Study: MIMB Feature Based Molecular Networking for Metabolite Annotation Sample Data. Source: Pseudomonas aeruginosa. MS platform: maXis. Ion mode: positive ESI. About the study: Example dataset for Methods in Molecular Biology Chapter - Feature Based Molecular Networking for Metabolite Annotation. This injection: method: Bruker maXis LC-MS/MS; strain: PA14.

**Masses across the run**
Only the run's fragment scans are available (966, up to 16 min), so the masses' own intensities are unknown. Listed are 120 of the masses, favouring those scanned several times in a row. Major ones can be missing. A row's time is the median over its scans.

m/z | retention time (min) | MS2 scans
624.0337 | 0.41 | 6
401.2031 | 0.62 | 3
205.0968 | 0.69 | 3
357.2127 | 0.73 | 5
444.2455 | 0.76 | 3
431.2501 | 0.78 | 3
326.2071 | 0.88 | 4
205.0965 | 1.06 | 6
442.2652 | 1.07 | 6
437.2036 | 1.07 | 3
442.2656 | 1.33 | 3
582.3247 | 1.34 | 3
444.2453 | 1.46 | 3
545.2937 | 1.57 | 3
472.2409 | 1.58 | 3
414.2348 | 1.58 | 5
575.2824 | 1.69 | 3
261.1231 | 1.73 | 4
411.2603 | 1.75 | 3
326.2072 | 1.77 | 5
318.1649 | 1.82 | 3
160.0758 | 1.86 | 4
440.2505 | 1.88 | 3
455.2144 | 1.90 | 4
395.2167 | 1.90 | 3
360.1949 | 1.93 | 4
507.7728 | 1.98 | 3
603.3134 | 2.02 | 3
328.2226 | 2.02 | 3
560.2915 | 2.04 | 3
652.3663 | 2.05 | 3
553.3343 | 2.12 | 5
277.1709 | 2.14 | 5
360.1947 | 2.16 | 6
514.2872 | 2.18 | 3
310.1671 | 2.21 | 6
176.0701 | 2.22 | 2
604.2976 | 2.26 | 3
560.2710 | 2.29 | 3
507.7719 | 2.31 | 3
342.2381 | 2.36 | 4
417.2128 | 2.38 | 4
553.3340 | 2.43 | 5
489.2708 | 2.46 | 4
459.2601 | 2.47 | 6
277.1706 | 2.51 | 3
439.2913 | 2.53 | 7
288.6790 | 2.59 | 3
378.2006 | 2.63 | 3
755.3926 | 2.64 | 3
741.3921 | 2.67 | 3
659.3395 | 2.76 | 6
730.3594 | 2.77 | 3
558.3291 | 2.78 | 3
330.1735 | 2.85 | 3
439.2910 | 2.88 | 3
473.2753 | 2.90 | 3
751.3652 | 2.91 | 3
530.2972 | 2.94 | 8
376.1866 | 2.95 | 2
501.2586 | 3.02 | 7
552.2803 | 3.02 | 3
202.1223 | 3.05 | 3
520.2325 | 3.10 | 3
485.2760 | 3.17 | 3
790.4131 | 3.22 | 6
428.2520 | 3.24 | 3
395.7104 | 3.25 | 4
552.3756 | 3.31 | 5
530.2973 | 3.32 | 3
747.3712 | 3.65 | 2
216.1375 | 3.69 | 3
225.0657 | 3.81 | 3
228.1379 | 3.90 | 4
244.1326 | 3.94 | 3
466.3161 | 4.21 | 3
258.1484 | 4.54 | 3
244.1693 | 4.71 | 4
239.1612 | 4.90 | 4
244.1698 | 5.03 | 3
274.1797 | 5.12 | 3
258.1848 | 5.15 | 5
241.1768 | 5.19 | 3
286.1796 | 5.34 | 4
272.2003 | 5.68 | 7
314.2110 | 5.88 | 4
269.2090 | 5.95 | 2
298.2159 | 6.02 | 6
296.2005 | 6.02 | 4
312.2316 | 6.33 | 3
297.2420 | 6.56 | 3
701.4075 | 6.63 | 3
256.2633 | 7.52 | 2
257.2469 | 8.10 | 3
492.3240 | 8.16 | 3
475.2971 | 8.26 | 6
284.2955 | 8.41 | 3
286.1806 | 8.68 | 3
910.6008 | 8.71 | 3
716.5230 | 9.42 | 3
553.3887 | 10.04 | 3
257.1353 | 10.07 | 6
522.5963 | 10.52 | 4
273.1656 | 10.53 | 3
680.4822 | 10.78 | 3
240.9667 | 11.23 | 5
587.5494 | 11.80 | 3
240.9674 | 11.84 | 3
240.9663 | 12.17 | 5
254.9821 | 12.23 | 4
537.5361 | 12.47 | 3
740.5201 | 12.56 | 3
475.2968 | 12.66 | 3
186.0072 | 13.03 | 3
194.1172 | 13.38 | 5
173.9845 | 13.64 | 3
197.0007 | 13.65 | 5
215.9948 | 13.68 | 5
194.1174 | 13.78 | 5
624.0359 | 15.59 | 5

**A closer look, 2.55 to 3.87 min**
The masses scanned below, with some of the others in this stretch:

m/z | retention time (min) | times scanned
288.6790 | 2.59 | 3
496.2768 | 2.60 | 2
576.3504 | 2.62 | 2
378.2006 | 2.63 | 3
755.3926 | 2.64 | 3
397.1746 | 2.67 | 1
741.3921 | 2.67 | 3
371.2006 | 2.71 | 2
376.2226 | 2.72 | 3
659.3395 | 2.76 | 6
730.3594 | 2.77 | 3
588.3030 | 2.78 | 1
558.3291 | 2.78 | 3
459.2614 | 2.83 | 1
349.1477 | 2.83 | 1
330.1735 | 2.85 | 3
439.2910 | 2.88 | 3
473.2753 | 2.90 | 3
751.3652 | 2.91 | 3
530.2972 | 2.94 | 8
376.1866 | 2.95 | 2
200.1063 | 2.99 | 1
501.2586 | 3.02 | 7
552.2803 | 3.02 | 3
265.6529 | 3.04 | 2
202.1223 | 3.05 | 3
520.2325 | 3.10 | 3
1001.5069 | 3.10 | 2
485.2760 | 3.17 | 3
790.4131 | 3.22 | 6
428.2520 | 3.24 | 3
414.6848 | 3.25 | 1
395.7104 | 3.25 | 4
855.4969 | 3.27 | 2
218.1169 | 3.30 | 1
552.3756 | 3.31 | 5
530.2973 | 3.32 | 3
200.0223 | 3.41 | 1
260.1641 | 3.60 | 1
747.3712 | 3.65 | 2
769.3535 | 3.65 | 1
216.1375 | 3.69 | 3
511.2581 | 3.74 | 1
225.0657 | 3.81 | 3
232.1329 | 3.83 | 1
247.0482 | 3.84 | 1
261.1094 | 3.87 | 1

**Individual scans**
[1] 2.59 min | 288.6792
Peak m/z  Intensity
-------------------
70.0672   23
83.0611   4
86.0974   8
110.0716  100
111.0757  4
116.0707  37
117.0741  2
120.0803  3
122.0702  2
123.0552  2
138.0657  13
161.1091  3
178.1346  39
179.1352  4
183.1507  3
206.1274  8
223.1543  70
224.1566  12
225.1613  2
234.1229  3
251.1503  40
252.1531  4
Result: No confident match or formula.

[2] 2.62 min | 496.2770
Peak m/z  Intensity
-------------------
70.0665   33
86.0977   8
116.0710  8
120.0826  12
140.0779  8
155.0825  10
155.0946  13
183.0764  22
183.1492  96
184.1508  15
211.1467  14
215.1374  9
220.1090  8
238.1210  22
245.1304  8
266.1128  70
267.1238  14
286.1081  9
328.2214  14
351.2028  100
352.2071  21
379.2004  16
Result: Assigned ions: 351.2028 C17H27N4O4+, 266.1128 C12H16N3O4+, 183.1492 C10H19N2O+. C23H38N5O7+; most likely C23H37N5O7 as [M+H]+. No structure assigned. Confidence 0.76.
Candidates for C23H37N5O7 [M+H]+, with the chance of each: 0.09 CCC(C)C(NC(=O)C1CCCN1C(=O)CNC(=O)C1CCC(=O)N1)C(=O)NC(C(=O)O)C(C)C (in silico); 0.03 CC(C)CC(NC(=O)C1CCCN1C(=O)CNC(=O)C1CCC(=O)N1)C(=O)NC(C(=O)O)C(C)C (in silico); 0.88 something else

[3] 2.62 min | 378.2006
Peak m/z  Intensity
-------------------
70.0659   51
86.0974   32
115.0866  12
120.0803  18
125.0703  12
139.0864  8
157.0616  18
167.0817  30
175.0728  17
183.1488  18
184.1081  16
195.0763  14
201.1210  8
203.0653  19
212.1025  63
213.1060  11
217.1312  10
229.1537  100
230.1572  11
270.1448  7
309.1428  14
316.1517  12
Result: Reads as magnesium adduct ion (MgC18H30N2O5+). Confidence 0.60.

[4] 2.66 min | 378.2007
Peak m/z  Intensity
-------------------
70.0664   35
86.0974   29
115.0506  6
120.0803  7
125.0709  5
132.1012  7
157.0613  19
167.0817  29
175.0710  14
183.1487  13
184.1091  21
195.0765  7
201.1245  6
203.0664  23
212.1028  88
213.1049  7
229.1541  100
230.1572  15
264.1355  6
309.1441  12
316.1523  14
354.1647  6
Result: Reads as magnesium adduct ion (MgC18H30N2O5+). Confidence 0.60.

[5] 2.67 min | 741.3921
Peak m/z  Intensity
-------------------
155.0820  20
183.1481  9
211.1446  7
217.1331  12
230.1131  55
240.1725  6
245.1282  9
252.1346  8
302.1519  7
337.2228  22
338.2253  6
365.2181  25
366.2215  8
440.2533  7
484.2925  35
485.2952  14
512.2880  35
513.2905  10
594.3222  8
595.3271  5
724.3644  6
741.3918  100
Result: [M+H]+ of C36H52N8O9; a weak lead is CCC(C)C(NC(=O)C1CCCN1C(=O)CNC(=O)C1CCCN1C(=O)C(N)Cc1ccccc1)C(=O)N1CCCC1C(=O)NC(CC(N)=O)C(=O)O or something close to it. Confidence 0.55.

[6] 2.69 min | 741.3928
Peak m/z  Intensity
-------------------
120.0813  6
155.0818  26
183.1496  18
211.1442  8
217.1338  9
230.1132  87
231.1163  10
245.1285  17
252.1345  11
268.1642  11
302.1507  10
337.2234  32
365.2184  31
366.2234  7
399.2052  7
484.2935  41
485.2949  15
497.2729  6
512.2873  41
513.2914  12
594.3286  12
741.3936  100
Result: [M+H]+ of C36H52N8O9; a weak lead is CCC(C)C(NC(=O)C1CCCN1C(=O)CNC(=O)C1CCCN1C(=O)C(N)Cc1ccccc1)C(=O)N1CCCC1C(=O)NC(CC(N)=O)C(=O)O or something close to it. Confidence 0.55.

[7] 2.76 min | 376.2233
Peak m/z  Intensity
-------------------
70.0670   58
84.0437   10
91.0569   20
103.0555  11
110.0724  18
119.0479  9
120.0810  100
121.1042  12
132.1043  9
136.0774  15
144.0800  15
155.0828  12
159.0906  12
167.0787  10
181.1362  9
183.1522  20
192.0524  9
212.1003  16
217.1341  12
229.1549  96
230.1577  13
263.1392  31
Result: Fragments: 229.1549 C11H21N2O3+, 120.0810 C8H10N+. C20H30N3O4+; most likely C20H29N3O4 as [M+H]+. No structure assigned. Confidence 0.82.
Candidates for C20H29N3O4 [M+H]+, with the chance of each: 0.38 Phe-Pro-Ile, CCC(C)C(NC(=O)C1CCCN1C(=O)C(N)Cc1ccccc1)C(=O)O; 0.06 Pro-Phe-Ile, CCC(C)C(NC(=O)C(Cc1ccccc1)NC(=O)C1CCCN1)C(=O)O; 0.03 Ile-Pro-Phe, CCC(C)C(N)C(=O)N1CCCC1C(=O)NC(Cc1ccccc1)C(=O)O; 0.53 something else

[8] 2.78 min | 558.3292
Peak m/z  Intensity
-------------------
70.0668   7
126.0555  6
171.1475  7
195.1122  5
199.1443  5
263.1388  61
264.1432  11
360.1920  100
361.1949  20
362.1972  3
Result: Likely CC(C)C(N)C(=O)NC(C(=O)N1CCCC1C(=O)N1CCCC1C(=O)NC(Cc1ccccc1)C(=O)O)C(C)C or a close isomer (C29H43N5O6, [M+H]+). Confidence 0.79. Likely class: Polypeptides.

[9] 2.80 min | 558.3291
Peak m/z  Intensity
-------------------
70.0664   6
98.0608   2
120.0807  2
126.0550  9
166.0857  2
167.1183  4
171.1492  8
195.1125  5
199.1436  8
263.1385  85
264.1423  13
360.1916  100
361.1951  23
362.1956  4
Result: Fragments: 360.1916 C19H26N3O4+, 263.1385 C14H19N2O3+, 199.1436 C10H19N2O2+, 195.1125 C10H15N2O2+, 171.1492 C9H19N2O+, 126.0550 C6H8NO2+. Likely CC(C)C(N)C(=O)NC(C(=O)N1CCCC1C(=O)N1CCCC1C(=O)NC(Cc1ccccc1)C(=O)O)C(C)C or a close isomer (C29H43N5O6, [M+H]+). Confidence 0.79. Likely class: Polypeptides.

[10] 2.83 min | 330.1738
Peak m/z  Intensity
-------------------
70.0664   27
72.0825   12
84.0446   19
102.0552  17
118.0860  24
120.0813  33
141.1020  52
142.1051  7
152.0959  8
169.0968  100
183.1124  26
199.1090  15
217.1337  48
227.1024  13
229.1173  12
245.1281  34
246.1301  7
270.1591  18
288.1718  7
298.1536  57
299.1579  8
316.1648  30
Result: By mass alone: 120.0813 C8H10N+, 118.0860 C5H12NO2+, 102.0552 C4H8NO2+, 84.0446 C4H6NO+. Possible markers: 120.0813 (phenylalanine immonium), 84.0446 (glutamate or glutamine fragment).

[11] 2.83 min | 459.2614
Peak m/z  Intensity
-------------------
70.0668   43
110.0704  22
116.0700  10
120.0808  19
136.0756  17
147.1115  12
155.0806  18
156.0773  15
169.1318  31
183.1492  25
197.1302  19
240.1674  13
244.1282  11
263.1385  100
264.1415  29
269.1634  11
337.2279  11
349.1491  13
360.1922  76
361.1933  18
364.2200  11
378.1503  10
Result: C24H35N4O5+; most likely C24H34N4O5 as [M+H]+. No structure assigned. This scan alone may not settle the call. Confidence 0.70.
Candidates for C24H34N4O5 [M+H]+, with the chance of each: 0.14 CC(C)C(N)C(=O)N1CCCC1C(=O)N1CCCC1C(=O)NC(Cc1ccccc1)C(=O)O (in silico); 0.86 something else

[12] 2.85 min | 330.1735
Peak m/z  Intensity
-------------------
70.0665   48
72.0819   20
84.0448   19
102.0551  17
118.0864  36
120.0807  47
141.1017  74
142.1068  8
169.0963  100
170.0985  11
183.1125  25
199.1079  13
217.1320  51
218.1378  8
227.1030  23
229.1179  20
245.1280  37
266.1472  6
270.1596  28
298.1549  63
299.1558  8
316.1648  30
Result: By mass alone: 120.0807 C8H10N+, 118.0864 C5H12NO2+, 102.0551 C4H8NO2+, 84.0448 C4H6NO+. Possible markers: 120.0807 (phenylalanine immonium), 84.0448 (glutamate or glutamine fragment).

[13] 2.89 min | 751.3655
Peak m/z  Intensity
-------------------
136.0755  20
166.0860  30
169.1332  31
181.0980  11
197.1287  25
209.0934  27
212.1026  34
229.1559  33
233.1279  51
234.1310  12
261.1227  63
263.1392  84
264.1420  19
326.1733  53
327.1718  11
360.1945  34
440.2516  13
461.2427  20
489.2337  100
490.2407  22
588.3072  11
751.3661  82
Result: Peaks explained: 489.2337 C24H33N4O7+, 263.1392 C14H19N2O3+, 261.1227 C14H17N2O3+. Likely CC(C)C(NC(=O)C1CCCN1C(=O)C(N)Cc1ccc(O)cc1)C(=O)NC(CCC(=O)O)C(=O)N1CCCC1C(=O)NC(Cc1ccccc1)C(=O)O or a close isomer (C38H50N6O10, [M+H]+). Confidence 0.76. Likely class: Carboxylic acids and derivatives.

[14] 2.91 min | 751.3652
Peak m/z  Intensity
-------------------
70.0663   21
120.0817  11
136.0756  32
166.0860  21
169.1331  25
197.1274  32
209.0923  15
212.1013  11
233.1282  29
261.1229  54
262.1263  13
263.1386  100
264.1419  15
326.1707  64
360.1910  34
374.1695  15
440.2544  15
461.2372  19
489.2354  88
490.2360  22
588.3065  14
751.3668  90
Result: Likely CC(C)C(NC(=O)C1CCCN1C(=O)C(N)Cc1ccc(O)cc1)C(=O)NC(CCC(=O)O)C(=O)N1CCCC1C(=O)NC(Cc1ccccc1)C(=O)O or a close isomer (C38H50N6O10, [M+H]+). Confidence 0.77. Likely class: Carboxylic acids and derivatives.

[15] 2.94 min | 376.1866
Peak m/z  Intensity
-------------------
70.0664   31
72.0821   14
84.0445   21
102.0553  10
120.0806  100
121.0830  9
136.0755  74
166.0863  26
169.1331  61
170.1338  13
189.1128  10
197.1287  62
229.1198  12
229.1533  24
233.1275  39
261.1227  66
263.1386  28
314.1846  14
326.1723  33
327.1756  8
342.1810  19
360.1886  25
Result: Formula candidates: C19H26N3O5+ 0.35. By mass alone: 120.0806 C8H10N+, 102.0553 C4H8NO2+, 84.0445 C4H6NO+. Possible markers: 120.0806 (phenylalanine immonium), 84.0445 (glutamate or glutamine fragment).

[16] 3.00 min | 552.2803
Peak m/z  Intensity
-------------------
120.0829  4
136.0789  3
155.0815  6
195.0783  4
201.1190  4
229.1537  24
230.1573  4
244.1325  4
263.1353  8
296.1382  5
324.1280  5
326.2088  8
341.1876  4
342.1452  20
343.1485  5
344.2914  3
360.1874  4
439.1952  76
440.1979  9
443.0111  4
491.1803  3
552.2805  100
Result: C27H39N5NaO6+; most likely C27H39N5O6 as [M+Na]+. No structure assigned. Confidence 0.92. Likely class: Polypeptides. This scan alone may not settle the call.
Candidates for C27H39N5O6 [M+Na]+, with the chance of each: 0.43 CCC(C)C(NC(=O)C1CCCN1C(=O)C(Cc1ccccc1)NC(=O)C1CCCN1C(=O)CN)C(=O)O; 0.10 CC(C)CC(NC(=O)C1CCCN1C(=O)C(Cc1ccccc1)NC(=O)C1CCCN1C(=O)CN)C(=O)O; 0.47 something else

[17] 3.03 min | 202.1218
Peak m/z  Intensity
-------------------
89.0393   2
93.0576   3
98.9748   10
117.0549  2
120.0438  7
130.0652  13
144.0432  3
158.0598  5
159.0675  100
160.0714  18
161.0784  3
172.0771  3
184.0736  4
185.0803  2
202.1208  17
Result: [M+H]+ of C13H15NO, probably 2-butyl-1H-quinolin-4-one, CCCCc1cc(=O)c2ccccc2[nH]1. Confidence 0.73. Likely class: Quinolines and derivatives.
Candidates for C13H15NO [M+H]+, with the chance of each: 0.73 2-butyl-1H-quinolin-4-one, CCCCc1cc(=O)c2ccccc2[nH]1; 0.03 2-(2-methylpropyl)-1H-quinolin-4-one, CC(C)Cc1cc(=O)c2ccccc2[nH]1; 0.24 something else

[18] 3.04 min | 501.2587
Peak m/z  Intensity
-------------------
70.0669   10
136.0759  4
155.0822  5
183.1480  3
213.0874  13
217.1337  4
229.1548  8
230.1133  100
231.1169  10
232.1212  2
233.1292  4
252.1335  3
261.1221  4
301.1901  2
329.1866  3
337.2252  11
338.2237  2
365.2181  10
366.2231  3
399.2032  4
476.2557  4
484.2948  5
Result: Formula candidates: C27H37N2O7+ 0.29.

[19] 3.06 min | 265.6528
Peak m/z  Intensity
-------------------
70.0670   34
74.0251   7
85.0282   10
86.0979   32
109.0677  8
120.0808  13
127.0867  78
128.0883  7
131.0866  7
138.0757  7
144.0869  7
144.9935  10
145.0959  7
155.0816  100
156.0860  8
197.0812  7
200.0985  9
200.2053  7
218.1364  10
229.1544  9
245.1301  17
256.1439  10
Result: Unknown.

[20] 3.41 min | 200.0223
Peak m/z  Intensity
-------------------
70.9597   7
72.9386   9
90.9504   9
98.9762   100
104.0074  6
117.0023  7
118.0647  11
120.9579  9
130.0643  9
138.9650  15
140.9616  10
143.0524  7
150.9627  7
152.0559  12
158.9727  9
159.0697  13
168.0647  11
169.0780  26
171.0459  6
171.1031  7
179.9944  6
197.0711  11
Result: Not annotated.

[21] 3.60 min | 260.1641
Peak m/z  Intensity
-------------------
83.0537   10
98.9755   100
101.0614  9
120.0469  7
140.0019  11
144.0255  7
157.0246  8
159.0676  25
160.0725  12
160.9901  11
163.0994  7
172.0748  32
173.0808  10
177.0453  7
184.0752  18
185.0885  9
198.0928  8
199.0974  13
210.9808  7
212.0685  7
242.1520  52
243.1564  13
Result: Best ion formula, uncertain: C16H22NO2+. Some main peaks are unassigned, so the spectrum may be mixed.

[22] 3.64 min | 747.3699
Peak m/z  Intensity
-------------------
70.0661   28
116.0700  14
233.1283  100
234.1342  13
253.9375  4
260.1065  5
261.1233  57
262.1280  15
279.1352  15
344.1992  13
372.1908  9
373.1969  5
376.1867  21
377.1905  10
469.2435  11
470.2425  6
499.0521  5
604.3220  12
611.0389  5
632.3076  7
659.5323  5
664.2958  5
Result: Fragment formulas: 376.1867 C19H26N3O5+, 261.1233 C14H17N2O3+, 233.1283 C13H17N2O2+, 116.0700 C5H10NO2+. Best ion formula, uncertain: C39H51N6O9+. Confidence 0.57.

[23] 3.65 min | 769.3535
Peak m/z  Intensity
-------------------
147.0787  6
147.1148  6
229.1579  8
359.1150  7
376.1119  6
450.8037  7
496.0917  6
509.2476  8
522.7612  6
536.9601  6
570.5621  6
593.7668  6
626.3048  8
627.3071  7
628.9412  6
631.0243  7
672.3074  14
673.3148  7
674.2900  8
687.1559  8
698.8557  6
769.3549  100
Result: Ion formula C39H50N6NaO9+; adduct and structure open. This ion alone may not settle the call.

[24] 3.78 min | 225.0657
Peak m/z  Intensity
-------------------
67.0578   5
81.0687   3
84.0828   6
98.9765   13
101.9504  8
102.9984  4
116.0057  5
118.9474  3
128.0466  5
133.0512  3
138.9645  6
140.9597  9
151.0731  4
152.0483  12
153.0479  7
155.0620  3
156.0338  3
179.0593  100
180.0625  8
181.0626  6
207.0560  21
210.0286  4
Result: [M+H]+ of C13H8N2O2; best candidate, uncertain: phenazine-1-carboxylic acid, O=C(O)c1cccc2nc3ccccc3nc12. Confidence 0.58.
Candidates for C13H8N2O2 [M+H]+, with the chance of each: 0.58 phenazine-1-carboxylic acid, O=C(O)c1cccc2nc3ccccc3nc12; 0.42 something else

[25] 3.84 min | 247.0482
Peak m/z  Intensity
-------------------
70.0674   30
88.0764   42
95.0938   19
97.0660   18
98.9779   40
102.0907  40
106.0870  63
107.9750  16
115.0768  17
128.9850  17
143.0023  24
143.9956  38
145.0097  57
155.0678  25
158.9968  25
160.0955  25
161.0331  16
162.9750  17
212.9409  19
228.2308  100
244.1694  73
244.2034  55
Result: Appears at about the same time as scan 24, and the two masses fit one molecule, C13H8N2O2, as [M+H]+ there and [M+Na]+ here. So this ion is probably C13H8N2NaO2+.

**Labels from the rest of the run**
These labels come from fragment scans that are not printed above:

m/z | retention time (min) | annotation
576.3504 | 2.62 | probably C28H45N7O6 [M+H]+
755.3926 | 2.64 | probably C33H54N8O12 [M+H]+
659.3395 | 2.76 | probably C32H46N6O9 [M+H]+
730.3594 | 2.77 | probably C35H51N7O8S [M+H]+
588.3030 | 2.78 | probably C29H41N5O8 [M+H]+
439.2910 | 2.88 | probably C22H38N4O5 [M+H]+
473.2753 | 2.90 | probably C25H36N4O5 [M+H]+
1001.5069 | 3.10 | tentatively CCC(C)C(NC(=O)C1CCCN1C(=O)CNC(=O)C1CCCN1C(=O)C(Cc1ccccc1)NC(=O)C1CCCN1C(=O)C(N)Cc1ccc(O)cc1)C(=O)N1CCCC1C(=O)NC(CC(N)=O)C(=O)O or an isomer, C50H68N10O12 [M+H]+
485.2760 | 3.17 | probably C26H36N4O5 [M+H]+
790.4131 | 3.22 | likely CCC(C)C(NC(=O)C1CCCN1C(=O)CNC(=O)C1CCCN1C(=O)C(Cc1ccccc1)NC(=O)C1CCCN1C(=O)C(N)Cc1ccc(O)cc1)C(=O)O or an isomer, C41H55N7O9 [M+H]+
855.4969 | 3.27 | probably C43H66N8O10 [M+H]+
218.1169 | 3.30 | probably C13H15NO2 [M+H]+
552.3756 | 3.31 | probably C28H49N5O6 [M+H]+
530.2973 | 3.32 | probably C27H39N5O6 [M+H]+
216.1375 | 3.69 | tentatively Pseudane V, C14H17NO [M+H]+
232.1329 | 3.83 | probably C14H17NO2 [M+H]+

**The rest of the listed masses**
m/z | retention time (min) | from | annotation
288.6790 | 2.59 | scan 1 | unknown
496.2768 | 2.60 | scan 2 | probably C23H37N5O7 [M+H]+
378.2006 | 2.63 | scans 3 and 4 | probably a magnesium adduct ion
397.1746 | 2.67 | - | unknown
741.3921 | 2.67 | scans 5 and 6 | tentatively CCC(C)C(NC(=O)C1CCCN1C(=O)CNC(=O)C1CCCN1C(=O)C(N)Cc1ccccc1)C(=O)N1CCCC1C(=O)NC(CC(N)=O)C(=O)O or an isomer, C36H52N8O9 [M+H]+
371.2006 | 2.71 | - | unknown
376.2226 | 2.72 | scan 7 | probably C20H29N3O4 [M+H]+
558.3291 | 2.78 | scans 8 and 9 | likely CC(C)C(N)C(=O)NC(C(=O)N1CCCC1C(=O)N1CCCC1C(=O)NC(Cc1ccccc1)C(=O)O)C(C)C or an isomer, C29H43N5O6 [M+H]+
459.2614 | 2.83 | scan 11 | probably C24H34N4O5 [M+H]+
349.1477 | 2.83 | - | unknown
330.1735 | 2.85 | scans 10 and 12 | unknown
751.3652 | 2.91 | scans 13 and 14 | likely CC(C)C(NC(=O)C1CCCN1C(=O)C(N)Cc1ccc(O)cc1)C(=O)NC(CCC(=O)O)C(=O)N1CCCC1C(=O)NC(Cc1ccccc1)C(=O)O or an isomer, C38H50N6O10 [M+H]+
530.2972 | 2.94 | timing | probably [M+H]+ of the molecule that gives 552.2803 (C27H39N5O6)
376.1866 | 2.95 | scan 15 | unknown
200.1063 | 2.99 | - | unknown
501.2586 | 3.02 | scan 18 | unknown
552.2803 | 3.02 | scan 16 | probably C27H39N5O6 [M+Na]+
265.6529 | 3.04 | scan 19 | unknown
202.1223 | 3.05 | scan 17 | likely 2-butyl-1H-quinolin-4-one, C13H15NO [M+H]+
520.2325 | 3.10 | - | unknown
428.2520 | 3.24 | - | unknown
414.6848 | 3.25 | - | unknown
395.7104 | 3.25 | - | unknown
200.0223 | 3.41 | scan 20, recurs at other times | unknown (perhaps background, or a peak's tail)
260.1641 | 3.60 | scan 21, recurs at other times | tentatively C16H22NO2+ (the spectrum may be mixed) (perhaps background, or a peak's tail)
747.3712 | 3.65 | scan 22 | tentatively C39H51N6O9+
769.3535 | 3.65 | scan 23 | probably C39H50N6NaO9+
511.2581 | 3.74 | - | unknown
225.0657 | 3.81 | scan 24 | tentatively phenazine-1-carboxylic acid, C13H8N2O2 [M+H]+
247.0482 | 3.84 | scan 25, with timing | probably [M+Na]+ of the molecule that gives 225.0657 (tentatively phenazine-1-carboxylic acid)
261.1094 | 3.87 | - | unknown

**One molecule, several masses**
- At 3.02 min, 2 masses probably come from one molecule, C27H39N5O6: 552.2803 [M+Na]+ and 530.2972 [M+H]+.
- At 3.81 min, 2 masses probably come from one molecule, tentatively phenazine-1-carboxylic acid (C13H8N2O2): 225.0657 [M+H]+ and 247.0482 [M+Na]+.